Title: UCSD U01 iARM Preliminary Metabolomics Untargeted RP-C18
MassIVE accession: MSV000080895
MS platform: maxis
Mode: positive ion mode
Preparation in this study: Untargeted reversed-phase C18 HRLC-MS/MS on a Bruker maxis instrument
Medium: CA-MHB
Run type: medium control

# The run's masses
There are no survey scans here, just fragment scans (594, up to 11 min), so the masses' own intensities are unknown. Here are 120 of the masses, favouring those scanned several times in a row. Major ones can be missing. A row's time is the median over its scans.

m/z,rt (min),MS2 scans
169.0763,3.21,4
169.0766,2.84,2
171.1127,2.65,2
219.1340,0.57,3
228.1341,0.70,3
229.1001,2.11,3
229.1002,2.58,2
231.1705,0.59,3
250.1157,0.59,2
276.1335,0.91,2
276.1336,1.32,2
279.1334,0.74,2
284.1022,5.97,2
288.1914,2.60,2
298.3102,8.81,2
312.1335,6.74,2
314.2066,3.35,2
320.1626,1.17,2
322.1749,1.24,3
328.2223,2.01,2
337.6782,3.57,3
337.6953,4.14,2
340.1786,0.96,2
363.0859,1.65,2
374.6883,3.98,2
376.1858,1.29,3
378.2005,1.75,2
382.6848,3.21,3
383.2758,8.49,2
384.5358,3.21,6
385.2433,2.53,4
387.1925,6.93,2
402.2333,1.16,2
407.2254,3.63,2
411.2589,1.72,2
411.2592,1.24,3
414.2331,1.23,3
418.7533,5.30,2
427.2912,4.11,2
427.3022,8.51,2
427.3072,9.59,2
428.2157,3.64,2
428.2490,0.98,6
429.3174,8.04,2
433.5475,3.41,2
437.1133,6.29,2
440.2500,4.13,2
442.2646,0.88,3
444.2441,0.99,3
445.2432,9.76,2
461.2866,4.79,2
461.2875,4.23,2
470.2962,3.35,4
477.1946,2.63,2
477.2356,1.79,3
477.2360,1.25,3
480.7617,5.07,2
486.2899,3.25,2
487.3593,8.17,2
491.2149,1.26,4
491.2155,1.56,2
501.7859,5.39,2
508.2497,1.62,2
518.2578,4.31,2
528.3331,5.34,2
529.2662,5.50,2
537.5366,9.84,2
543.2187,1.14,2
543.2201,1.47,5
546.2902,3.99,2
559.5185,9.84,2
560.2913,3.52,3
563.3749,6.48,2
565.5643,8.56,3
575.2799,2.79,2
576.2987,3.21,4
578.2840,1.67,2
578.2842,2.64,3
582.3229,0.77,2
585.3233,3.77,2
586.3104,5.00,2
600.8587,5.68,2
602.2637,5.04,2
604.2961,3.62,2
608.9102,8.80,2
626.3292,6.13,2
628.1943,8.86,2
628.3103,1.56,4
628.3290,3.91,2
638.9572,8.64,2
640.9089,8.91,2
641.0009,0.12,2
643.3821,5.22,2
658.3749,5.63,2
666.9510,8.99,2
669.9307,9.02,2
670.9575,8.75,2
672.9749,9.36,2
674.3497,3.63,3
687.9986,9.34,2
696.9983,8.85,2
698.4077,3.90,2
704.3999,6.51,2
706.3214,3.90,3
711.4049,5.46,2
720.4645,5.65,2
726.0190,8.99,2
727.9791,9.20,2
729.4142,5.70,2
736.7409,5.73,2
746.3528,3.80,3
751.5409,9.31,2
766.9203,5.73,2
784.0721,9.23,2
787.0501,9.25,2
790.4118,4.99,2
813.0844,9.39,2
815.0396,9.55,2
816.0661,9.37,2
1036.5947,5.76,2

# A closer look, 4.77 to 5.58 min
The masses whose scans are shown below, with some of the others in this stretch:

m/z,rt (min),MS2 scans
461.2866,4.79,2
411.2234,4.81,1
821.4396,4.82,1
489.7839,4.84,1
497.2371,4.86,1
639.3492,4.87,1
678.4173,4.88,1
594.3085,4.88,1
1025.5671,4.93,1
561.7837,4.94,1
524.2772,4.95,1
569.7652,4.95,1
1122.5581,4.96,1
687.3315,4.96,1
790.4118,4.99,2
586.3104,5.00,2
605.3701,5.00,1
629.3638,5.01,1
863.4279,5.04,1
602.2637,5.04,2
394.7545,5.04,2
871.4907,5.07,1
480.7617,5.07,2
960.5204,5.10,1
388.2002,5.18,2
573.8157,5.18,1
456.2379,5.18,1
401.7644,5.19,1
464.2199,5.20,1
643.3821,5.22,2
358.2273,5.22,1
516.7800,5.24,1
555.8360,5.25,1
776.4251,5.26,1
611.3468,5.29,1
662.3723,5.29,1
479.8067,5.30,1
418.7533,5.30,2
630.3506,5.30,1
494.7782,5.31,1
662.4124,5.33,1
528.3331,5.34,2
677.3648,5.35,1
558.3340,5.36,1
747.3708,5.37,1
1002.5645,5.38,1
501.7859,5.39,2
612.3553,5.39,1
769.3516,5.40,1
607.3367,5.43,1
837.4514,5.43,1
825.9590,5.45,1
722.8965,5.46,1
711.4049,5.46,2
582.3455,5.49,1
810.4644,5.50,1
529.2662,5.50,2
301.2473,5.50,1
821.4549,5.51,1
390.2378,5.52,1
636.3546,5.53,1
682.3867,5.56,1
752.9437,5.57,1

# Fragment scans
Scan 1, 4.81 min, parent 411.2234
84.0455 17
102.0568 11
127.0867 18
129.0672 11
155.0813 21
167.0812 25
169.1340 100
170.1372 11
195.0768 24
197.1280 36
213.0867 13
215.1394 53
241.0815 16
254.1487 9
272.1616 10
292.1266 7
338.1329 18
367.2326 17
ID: Mass differences fit CO2 to 367.2326. Fragments with one fitting formula: 102.0568 C4H8NO2+, 84.0455 C4H6NO+. Often a marker: 84.0455 (glutamate or glutamine fragment); isomers are possible. Tentative formulas, best first: C19H31N4O6+, score 0.08. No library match.

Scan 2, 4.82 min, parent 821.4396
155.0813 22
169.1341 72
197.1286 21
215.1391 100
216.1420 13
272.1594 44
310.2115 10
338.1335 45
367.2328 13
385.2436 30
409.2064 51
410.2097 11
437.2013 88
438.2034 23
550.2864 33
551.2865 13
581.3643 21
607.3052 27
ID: Ion C38H61N8O12+, likely [M+H]+ of C38H60N8O12; structure open. Confidence 0.93. Class: Polypeptides.
Peaks: 169.1341 C9H17N2O+ | 155.0813 C7H11N2O2+
Ranked candidates for C38H60N8O12 [M+H]+: CC(C)CC(NC(=O)C(NC(=O)C1CCCN1C(=O)C(CCC(=O)O)NC(=O)C1CCC(=O)N1)C(C)C)C(=O)NCC(=O)N1CCCC1C(=O)NC(C(=O)O)C(C)C (in silico) 0.20 | none of these 0.80

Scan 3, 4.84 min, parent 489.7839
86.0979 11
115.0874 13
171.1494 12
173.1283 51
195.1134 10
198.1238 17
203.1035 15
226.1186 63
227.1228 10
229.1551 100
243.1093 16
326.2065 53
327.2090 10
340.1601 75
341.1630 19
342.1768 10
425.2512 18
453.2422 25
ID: Fragments with one fitting formula: 115.0874 C5H11N2O+, 86.0979 C5H12N+. No confident formula. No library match.

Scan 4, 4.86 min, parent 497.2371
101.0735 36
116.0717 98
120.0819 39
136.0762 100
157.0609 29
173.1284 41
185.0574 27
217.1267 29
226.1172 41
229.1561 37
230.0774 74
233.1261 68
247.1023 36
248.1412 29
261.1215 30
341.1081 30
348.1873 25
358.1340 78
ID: Mass differences fit C12H20O10 to 173.1284. Fragments with one fitting formula: 116.0717 C5H10NO2+. No confident formula. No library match.

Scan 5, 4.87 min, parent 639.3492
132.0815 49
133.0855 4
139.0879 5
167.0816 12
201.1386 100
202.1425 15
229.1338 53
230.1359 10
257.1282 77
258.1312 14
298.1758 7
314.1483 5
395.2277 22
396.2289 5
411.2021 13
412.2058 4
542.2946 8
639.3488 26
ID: Ion C33H47N6O7+, likely [M+H]+ of C33H46N6O7; structure open. Confidence 0.95.
Peaks: 639.3488 C33H47N6O7+ (precursor) | 542.2946 C28H40N5O6+ loss of C5H7NO | 229.1338 C14H17N2O+ | 201.1386 C13H17N2+ | 167.0816 C8H11N2O2+ | 139.0879 C7H11N2O+ | 132.0815 C9H10N+

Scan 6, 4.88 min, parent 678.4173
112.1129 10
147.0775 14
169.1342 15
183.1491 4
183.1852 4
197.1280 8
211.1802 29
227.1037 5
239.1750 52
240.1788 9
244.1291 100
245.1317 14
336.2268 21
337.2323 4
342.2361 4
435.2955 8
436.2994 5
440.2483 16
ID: Ion formula probably C33H56N7O8+. Confidence 0.56.
Peaks: 211.1802 C12H23N2O+ | 197.1280 C10H17N2O2+ | 183.1491 C10H19N2O+ | 169.1342 C9H17N2O+ | 147.0775 C5H11N2O3+ | 112.1129 C7H14N+

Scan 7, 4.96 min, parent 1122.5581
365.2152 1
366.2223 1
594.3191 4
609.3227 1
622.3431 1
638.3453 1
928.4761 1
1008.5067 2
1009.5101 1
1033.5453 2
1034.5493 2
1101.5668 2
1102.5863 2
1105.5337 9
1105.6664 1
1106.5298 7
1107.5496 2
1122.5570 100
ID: [M+Na]+ of C55H77N11O13; a weak lead is CCC(C)C(NC(=O)C1CCCN1C(=O)CNC(=O)C1CCCN1C(=O)C(Cc1ccccc1)NC(=O)C1CCCN1C(=O)C(Cc1ccc(O)cc1)NC(=O)C(N)C(C)C)C(=O)N1CCCC1C(=O)NC(CC(N)=O)C(=O)O or something close to it. Confidence 0.54. Class: Carboxylic acids and derivatives. Another ion of the same compound would help confirm this.
Peaks: 1122.5570 C55H77N11NaO13+ (precursor) | 1106.5298 C54H73N11NaO13+ loss of CH4 | 1105.5337 C55H74N10NaO13+ loss of NH3

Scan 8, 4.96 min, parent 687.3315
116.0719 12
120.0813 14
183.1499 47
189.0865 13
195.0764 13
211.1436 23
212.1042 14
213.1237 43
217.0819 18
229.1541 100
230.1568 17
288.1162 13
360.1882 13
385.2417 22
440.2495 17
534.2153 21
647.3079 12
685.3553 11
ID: Fragments with one fitting formula: 116.0719 C5H10NO2+. No confident formula. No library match.

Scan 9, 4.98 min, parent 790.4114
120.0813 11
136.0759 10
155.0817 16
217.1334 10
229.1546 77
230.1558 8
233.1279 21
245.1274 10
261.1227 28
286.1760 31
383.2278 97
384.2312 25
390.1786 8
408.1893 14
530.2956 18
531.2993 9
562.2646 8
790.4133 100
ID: [M+H]+ of C41H55N7O9; probably CCC(C)C(NC(=O)C1CCCN1C(=O)CNC(=O)C1CCCN1C(=O)C(Cc1ccccc1)NC(=O)C1CCCN1C(=O)C(N)Cc1ccc(O)cc1)C(=O)O or a near isomer. Confidence 0.72.
Peaks: 790.4133 C41H56N7O9+ (precursor) | 229.1546 C11H21N2O3+ | 217.1334 C13H17N2O+ | 155.0817 C7H11N2O2+ | 136.0759 C8H10NO+ | 120.0813 C8H10N+

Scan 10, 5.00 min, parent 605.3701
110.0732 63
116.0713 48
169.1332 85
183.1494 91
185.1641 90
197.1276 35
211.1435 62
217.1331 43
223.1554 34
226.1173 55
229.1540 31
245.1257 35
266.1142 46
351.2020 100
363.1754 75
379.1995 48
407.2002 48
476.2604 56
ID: Fragments with one fitting formula: 116.0713 C5H10NO2+. No confident formula. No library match.

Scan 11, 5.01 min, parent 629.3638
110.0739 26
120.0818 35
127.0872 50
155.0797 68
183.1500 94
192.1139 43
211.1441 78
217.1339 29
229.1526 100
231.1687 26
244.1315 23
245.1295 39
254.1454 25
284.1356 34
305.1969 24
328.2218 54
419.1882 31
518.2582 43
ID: [M+H]+ of C32H48N6O7; a weak lead is CCC(C)C(NC(=O)C1CCCN1C(=O)C(Cc1ccccc1)NC(=O)C1CCCN1C(=O)CN)C(=O)NC(C(=O)O)C(C)C or something close to it. Confidence 0.51. Class: Polypeptides. This scan alone may not settle the call.
Peaks: 518.2582 C25H36N5O7+ loss of C7H13N | 284.1356 C11H18N5O4+ | 254.1454 C7H20N5O5+ | 245.1295 C14H17N2O2+ | 231.1687 C11H23N2O3+ | 217.1339 C13H17N2O+ | 211.1441 C11H19N2O2+ | 192.1139 C10H14N3O+ | 183.1500 C10H19N2O+ | 127.0872 C6H11N2O+ | 120.0818 C8H10N+
Ranked candidates for C32H48N6O7 [M+H]+: CCC(C)C(NC(=O)C1CCCN1C(=O)C(Cc1ccccc1)NC(=O)C1CCCN1C(=O)CN)C(=O)NC(C(=O)O)C(C)C 0.34 | CC(C)CC(NC(=O)C1CCCN1C(=O)C(Cc1ccccc1)NC(=O)C1CCCN1C(=O)CN)C(=O)NC(C(=O)O)C(C)C (in silico) 0.06 | none of these 0.60

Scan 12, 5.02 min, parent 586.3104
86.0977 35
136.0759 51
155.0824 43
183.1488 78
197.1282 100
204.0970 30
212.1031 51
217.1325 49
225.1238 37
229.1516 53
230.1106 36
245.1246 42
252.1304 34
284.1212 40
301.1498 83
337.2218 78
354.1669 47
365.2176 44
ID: Fragments with one fitting formula: 86.0977 C5H12N+. Often a marker: 86.0977 (leucine or isoleucine immonium); isomers are possible. No confident formula. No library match.

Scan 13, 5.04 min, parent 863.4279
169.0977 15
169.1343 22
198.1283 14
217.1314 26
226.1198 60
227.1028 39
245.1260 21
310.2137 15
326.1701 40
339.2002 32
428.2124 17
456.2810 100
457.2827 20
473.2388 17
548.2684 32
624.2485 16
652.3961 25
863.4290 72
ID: No confident formula. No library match.

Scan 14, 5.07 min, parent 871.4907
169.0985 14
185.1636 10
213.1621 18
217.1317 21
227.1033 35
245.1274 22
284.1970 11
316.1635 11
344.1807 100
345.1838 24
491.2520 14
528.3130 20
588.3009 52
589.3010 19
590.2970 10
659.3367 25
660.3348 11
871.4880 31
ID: Ion C43H67N8O11+, likely [M+H]+ of C43H66N8O11; structure open. Confidence 0.74.
Peaks: 871.4880 C43H67N8O11+ (precursor) | 169.0985 C8H13N2O2+

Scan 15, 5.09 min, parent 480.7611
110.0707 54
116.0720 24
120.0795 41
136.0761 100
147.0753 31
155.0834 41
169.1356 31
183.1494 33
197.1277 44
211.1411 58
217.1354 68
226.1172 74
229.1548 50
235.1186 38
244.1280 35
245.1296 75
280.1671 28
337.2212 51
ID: Fragments with one fitting formula: 147.0753 C5H11N2O3+, 116.0720 C5H10NO2+. No confident formula. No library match.

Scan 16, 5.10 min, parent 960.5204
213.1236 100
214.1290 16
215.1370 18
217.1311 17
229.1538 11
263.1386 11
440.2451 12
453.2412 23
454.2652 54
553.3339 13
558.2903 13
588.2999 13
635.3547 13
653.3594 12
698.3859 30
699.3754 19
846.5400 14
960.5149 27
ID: Ion C49H70N9O11+, likely [M+H]+ of C49H69N9O11; structure open. This scan alone may not settle the call. Confidence 0.81.
Peaks: 960.5149 C49H70N9O11+ (precursor) | 217.1311 C8H17N4O3+

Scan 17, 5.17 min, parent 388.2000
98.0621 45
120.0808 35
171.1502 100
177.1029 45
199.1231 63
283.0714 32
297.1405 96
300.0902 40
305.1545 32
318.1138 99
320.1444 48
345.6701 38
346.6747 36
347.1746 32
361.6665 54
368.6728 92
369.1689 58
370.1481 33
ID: Mass differences fit C3H9NO2 to 297.1405. Fragments with one fitting formula: 98.0621 C5H8NO+. No confident formula. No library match.

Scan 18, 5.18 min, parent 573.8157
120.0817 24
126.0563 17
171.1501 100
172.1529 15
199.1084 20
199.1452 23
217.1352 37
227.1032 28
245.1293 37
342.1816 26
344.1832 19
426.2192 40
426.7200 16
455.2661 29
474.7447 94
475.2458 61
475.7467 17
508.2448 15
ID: Fragments with one fitting formula: 120.0817 C8H10N+. Often a marker: 120.0817 (phenylalanine immonium); isomers are possible. No confident formula. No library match.

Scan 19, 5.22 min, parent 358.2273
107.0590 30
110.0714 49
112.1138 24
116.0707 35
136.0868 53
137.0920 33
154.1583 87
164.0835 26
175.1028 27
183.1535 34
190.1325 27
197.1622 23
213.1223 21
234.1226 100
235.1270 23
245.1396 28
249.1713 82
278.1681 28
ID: Ion formula probably C21H29FN3O+. Much of the strong signal is not assigned to this ion.

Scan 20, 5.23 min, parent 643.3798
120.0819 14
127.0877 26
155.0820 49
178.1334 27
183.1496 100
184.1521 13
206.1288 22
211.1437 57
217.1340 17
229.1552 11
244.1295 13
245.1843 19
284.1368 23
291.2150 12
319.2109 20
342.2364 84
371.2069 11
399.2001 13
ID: Ion C33H51N6O7+, likely [M+H]+ of C33H50N6O7; structure open. Confidence 0.84. Class: Polypeptides.
Peaks: 284.1368 C11H18N5O4+ | 245.1843 C12H25N2O3+ | 244.1295 C10H18N3O4+ | 229.1552 C11H21N2O3+ | 217.1340 C13H17N2O+ | 211.1437 C11H19N2O2+ | 206.1288 C11H16N3O+ | 183.1496 C10H19N2O+ | 178.1334 C10H16N3+ | 155.0820 C7H11N2O2+ | 127.0877 C6H11N2O+ | 120.0819 C8H10N+
Ranked candidates for C33H50N6O7 [M+H]+: CCC(C)C(NC(=O)C(NC(=O)C1CCCN1C(=O)C(Cc1ccccc1)NC(=O)C1CCCN1C(=O)CN)C(C)CC)C(=O)O 0.09 | CCC(C)C(NC(=O)C1CCCN1C(=O)C(Cc1ccccc1)NC(=O)C1CCCN1C(=O)CN)C(=O)NC(CC(C)C)C(=O)O 0.03 | none of these 0.88

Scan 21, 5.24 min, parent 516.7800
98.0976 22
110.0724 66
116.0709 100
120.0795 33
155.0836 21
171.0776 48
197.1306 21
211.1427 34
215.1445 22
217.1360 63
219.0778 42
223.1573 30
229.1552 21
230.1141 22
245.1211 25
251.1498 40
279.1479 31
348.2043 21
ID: Fragments with one fitting formula: 116.0709 C5H10NO2+, 98.0976 C6H12N+. No confident formula. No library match.

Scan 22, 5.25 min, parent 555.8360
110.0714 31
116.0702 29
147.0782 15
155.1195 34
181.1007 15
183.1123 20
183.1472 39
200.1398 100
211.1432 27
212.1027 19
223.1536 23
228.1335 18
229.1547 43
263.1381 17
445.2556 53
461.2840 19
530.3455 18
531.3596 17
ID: Fragments with one fitting formula: 116.0702 C5H10NO2+. No confident formula. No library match.

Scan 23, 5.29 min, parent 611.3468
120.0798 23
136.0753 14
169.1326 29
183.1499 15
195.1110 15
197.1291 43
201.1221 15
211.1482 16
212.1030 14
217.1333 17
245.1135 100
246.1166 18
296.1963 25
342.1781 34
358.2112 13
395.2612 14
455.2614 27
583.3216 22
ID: Mass differences fit C2H4 to 583.3216. No confident formula. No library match.

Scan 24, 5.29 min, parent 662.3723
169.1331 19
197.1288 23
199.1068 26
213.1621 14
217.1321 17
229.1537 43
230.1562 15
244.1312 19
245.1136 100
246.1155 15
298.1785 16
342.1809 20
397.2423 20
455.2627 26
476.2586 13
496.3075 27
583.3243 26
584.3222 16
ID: Mass differences fit C6H6 to 584.3222. No confident formula. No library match.

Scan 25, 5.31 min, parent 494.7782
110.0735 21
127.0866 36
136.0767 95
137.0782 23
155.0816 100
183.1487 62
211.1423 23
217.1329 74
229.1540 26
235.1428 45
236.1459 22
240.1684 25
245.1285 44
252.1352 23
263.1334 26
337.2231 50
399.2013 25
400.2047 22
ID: No confident formula. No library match.

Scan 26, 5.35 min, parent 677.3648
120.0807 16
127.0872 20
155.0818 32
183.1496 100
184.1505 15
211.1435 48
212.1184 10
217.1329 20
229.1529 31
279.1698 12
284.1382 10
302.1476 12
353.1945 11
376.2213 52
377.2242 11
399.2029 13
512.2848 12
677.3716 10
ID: Ion C36H49N6O7+, likely [M+H]+ of C36H48N6O7; structure open. Confidence 0.94. Class: Polypeptides.
Peaks: 677.3716 C36H49N6O7+ (precursor) | 229.1529 C11H21N2O3+ | 212.1184 C13H14N3+ | 183.1496 C10H19N2O+ | 155.0818 C7H11N2O2+ | 127.0872 C6H11N2O+ | 120.0807 C8H10N+

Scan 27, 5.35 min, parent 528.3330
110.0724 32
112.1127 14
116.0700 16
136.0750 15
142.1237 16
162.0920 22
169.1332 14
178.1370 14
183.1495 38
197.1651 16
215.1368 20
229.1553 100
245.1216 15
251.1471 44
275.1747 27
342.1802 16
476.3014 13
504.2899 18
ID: Fragments with one fitting formula: 116.0700 C5H10NO2+, 112.1127 C7H14N+. No confident formula. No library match.

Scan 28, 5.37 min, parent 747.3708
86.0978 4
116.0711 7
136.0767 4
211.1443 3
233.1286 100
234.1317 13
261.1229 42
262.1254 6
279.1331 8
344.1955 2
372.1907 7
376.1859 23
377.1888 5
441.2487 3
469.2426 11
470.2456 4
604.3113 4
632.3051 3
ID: Ion C39H51N6O9+, likely [M+H]+ of C39H50N6O9; structure open. Confidence 0.96. Class: Polypeptides.
Peaks: 604.3113 C33H42N5O6+ loss of C6H9NO3 | 233.1286 C13H17N2O2+ | 116.0711 C5H10NO2+ | 86.0978 C5H12N+

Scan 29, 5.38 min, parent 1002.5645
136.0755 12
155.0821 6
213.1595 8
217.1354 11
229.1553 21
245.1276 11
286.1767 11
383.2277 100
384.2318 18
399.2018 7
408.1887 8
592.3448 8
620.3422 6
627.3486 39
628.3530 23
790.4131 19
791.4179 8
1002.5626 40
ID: Ion C52H76N9O11+, likely [M+H]+ of C52H75N9O11; structure open. Confidence 0.88.
Peaks: 1002.5626 C52H76N9O11+ (precursor) | 217.1354 C13H17N2O+ | 155.0821 C7H11N2O2+ | 136.0755 C8H10NO+

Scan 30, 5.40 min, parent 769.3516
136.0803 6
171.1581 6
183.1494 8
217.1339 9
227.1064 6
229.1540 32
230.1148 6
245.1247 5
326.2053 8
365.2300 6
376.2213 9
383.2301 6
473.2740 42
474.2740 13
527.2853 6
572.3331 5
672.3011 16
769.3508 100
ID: Appears at about the same time as scan 28, and together they fit one molecule, C39H50N6O9, as [M+H]+ there and [M+Na]+ here. That would make the ion C39H50N6NaO9+.

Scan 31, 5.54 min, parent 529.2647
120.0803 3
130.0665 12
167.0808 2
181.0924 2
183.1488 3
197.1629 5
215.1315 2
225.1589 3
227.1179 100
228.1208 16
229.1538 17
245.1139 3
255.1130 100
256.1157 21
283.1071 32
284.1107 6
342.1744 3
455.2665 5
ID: Ion formula probably C27H37N4O7+. Another ion of the same compound would help confirm this. Confidence 0.68.
Peaks: 455.2665 C25H35N4O4+ loss of C2H2O3 | 255.1130 C15H15N2O2+ | 229.1538 C11H21N2O3+ | 227.1179 C14H15N2O+ | 130.0665 C9H8N+

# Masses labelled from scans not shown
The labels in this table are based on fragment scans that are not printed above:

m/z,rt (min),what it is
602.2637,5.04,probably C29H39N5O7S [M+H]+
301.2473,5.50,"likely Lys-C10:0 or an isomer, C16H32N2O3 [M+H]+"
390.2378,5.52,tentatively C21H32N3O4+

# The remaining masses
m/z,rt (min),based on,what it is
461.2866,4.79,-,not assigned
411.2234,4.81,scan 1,not assigned
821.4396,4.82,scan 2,probably C38H60N8O12 [M+H]+
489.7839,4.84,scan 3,not assigned
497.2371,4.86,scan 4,not assigned
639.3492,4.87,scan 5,probably C33H46N6O7 [M+H]+
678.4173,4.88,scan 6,tentatively C33H56N7O8+
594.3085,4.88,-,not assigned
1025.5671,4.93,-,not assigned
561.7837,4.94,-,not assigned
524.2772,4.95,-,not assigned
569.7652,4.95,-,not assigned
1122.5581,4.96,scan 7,"tentatively CCC(C)C(NC(=O)C1CCCN1C(=O)CNC(=O)C1CCCN1C(=O)C(Cc1ccccc1)NC(=O)C1CCCN1C(=O)C(Cc1ccc(O)cc1)NC(=O)C(N)C(C)C)C(=O)N1CCCC1C(=O)NC(CC(N)=O)C(=O)O or an isomer, C55H77N11O13 [M+Na]+"
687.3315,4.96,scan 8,not assigned
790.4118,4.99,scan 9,"likely CCC(C)C(NC(=O)C1CCCN1C(=O)CNC(=O)C1CCCN1C(=O)C(Cc1ccccc1)NC(=O)C1CCCN1C(=O)C(N)Cc1ccc(O)cc1)C(=O)O or an isomer, C41H55N7O9 [M+H]+"
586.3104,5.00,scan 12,not assigned
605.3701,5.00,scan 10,not assigned
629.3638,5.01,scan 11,"tentatively CCC(C)C(NC(=O)C1CCCN1C(=O)C(Cc1ccccc1)NC(=O)C1CCCN1C(=O)CN)C(=O)NC(C(=O)O)C(C)C or an isomer, C32H48N6O7 [M+H]+"
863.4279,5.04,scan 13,not assigned
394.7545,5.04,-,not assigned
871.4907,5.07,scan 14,probably C43H66N8O11 [M+H]+
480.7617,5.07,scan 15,not assigned
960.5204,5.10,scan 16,probably C49H69N9O11 [M+H]+
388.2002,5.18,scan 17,not assigned
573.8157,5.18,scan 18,not assigned
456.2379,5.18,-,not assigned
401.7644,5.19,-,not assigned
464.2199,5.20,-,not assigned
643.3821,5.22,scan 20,probably C33H50N6O7 [M+H]+
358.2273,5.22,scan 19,tentatively C21H29FN3O+ (the spectrum may be mixed)
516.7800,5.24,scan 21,not assigned
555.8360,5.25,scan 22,not assigned
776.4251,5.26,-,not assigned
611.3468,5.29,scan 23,not assigned
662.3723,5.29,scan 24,not assigned
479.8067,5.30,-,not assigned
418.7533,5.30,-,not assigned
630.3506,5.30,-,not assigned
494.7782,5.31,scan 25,not assigned
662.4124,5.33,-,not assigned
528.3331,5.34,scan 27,not assigned
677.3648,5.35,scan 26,probably C36H48N6O7 [M+H]+
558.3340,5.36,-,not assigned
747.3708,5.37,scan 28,probably C39H50N6O9 [M+H]+
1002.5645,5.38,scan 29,probably C52H75N9O11 [M+H]+
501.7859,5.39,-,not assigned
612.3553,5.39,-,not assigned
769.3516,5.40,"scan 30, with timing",probably [M+Na]+ of the molecule that gives 747.3708 (C39H50N6O9)
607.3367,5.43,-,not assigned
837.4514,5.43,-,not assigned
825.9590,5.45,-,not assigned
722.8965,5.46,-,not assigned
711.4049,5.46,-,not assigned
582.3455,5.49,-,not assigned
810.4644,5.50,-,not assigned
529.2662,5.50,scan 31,tentatively C27H37N4O7+
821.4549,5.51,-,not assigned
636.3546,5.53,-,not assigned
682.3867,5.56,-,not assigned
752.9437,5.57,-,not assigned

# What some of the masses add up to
- At 5.37 min, 2 masses probably come from one molecule, C39H50N6O9: 747.3708 [M+H]+ and 769.3516 [M+Na]+.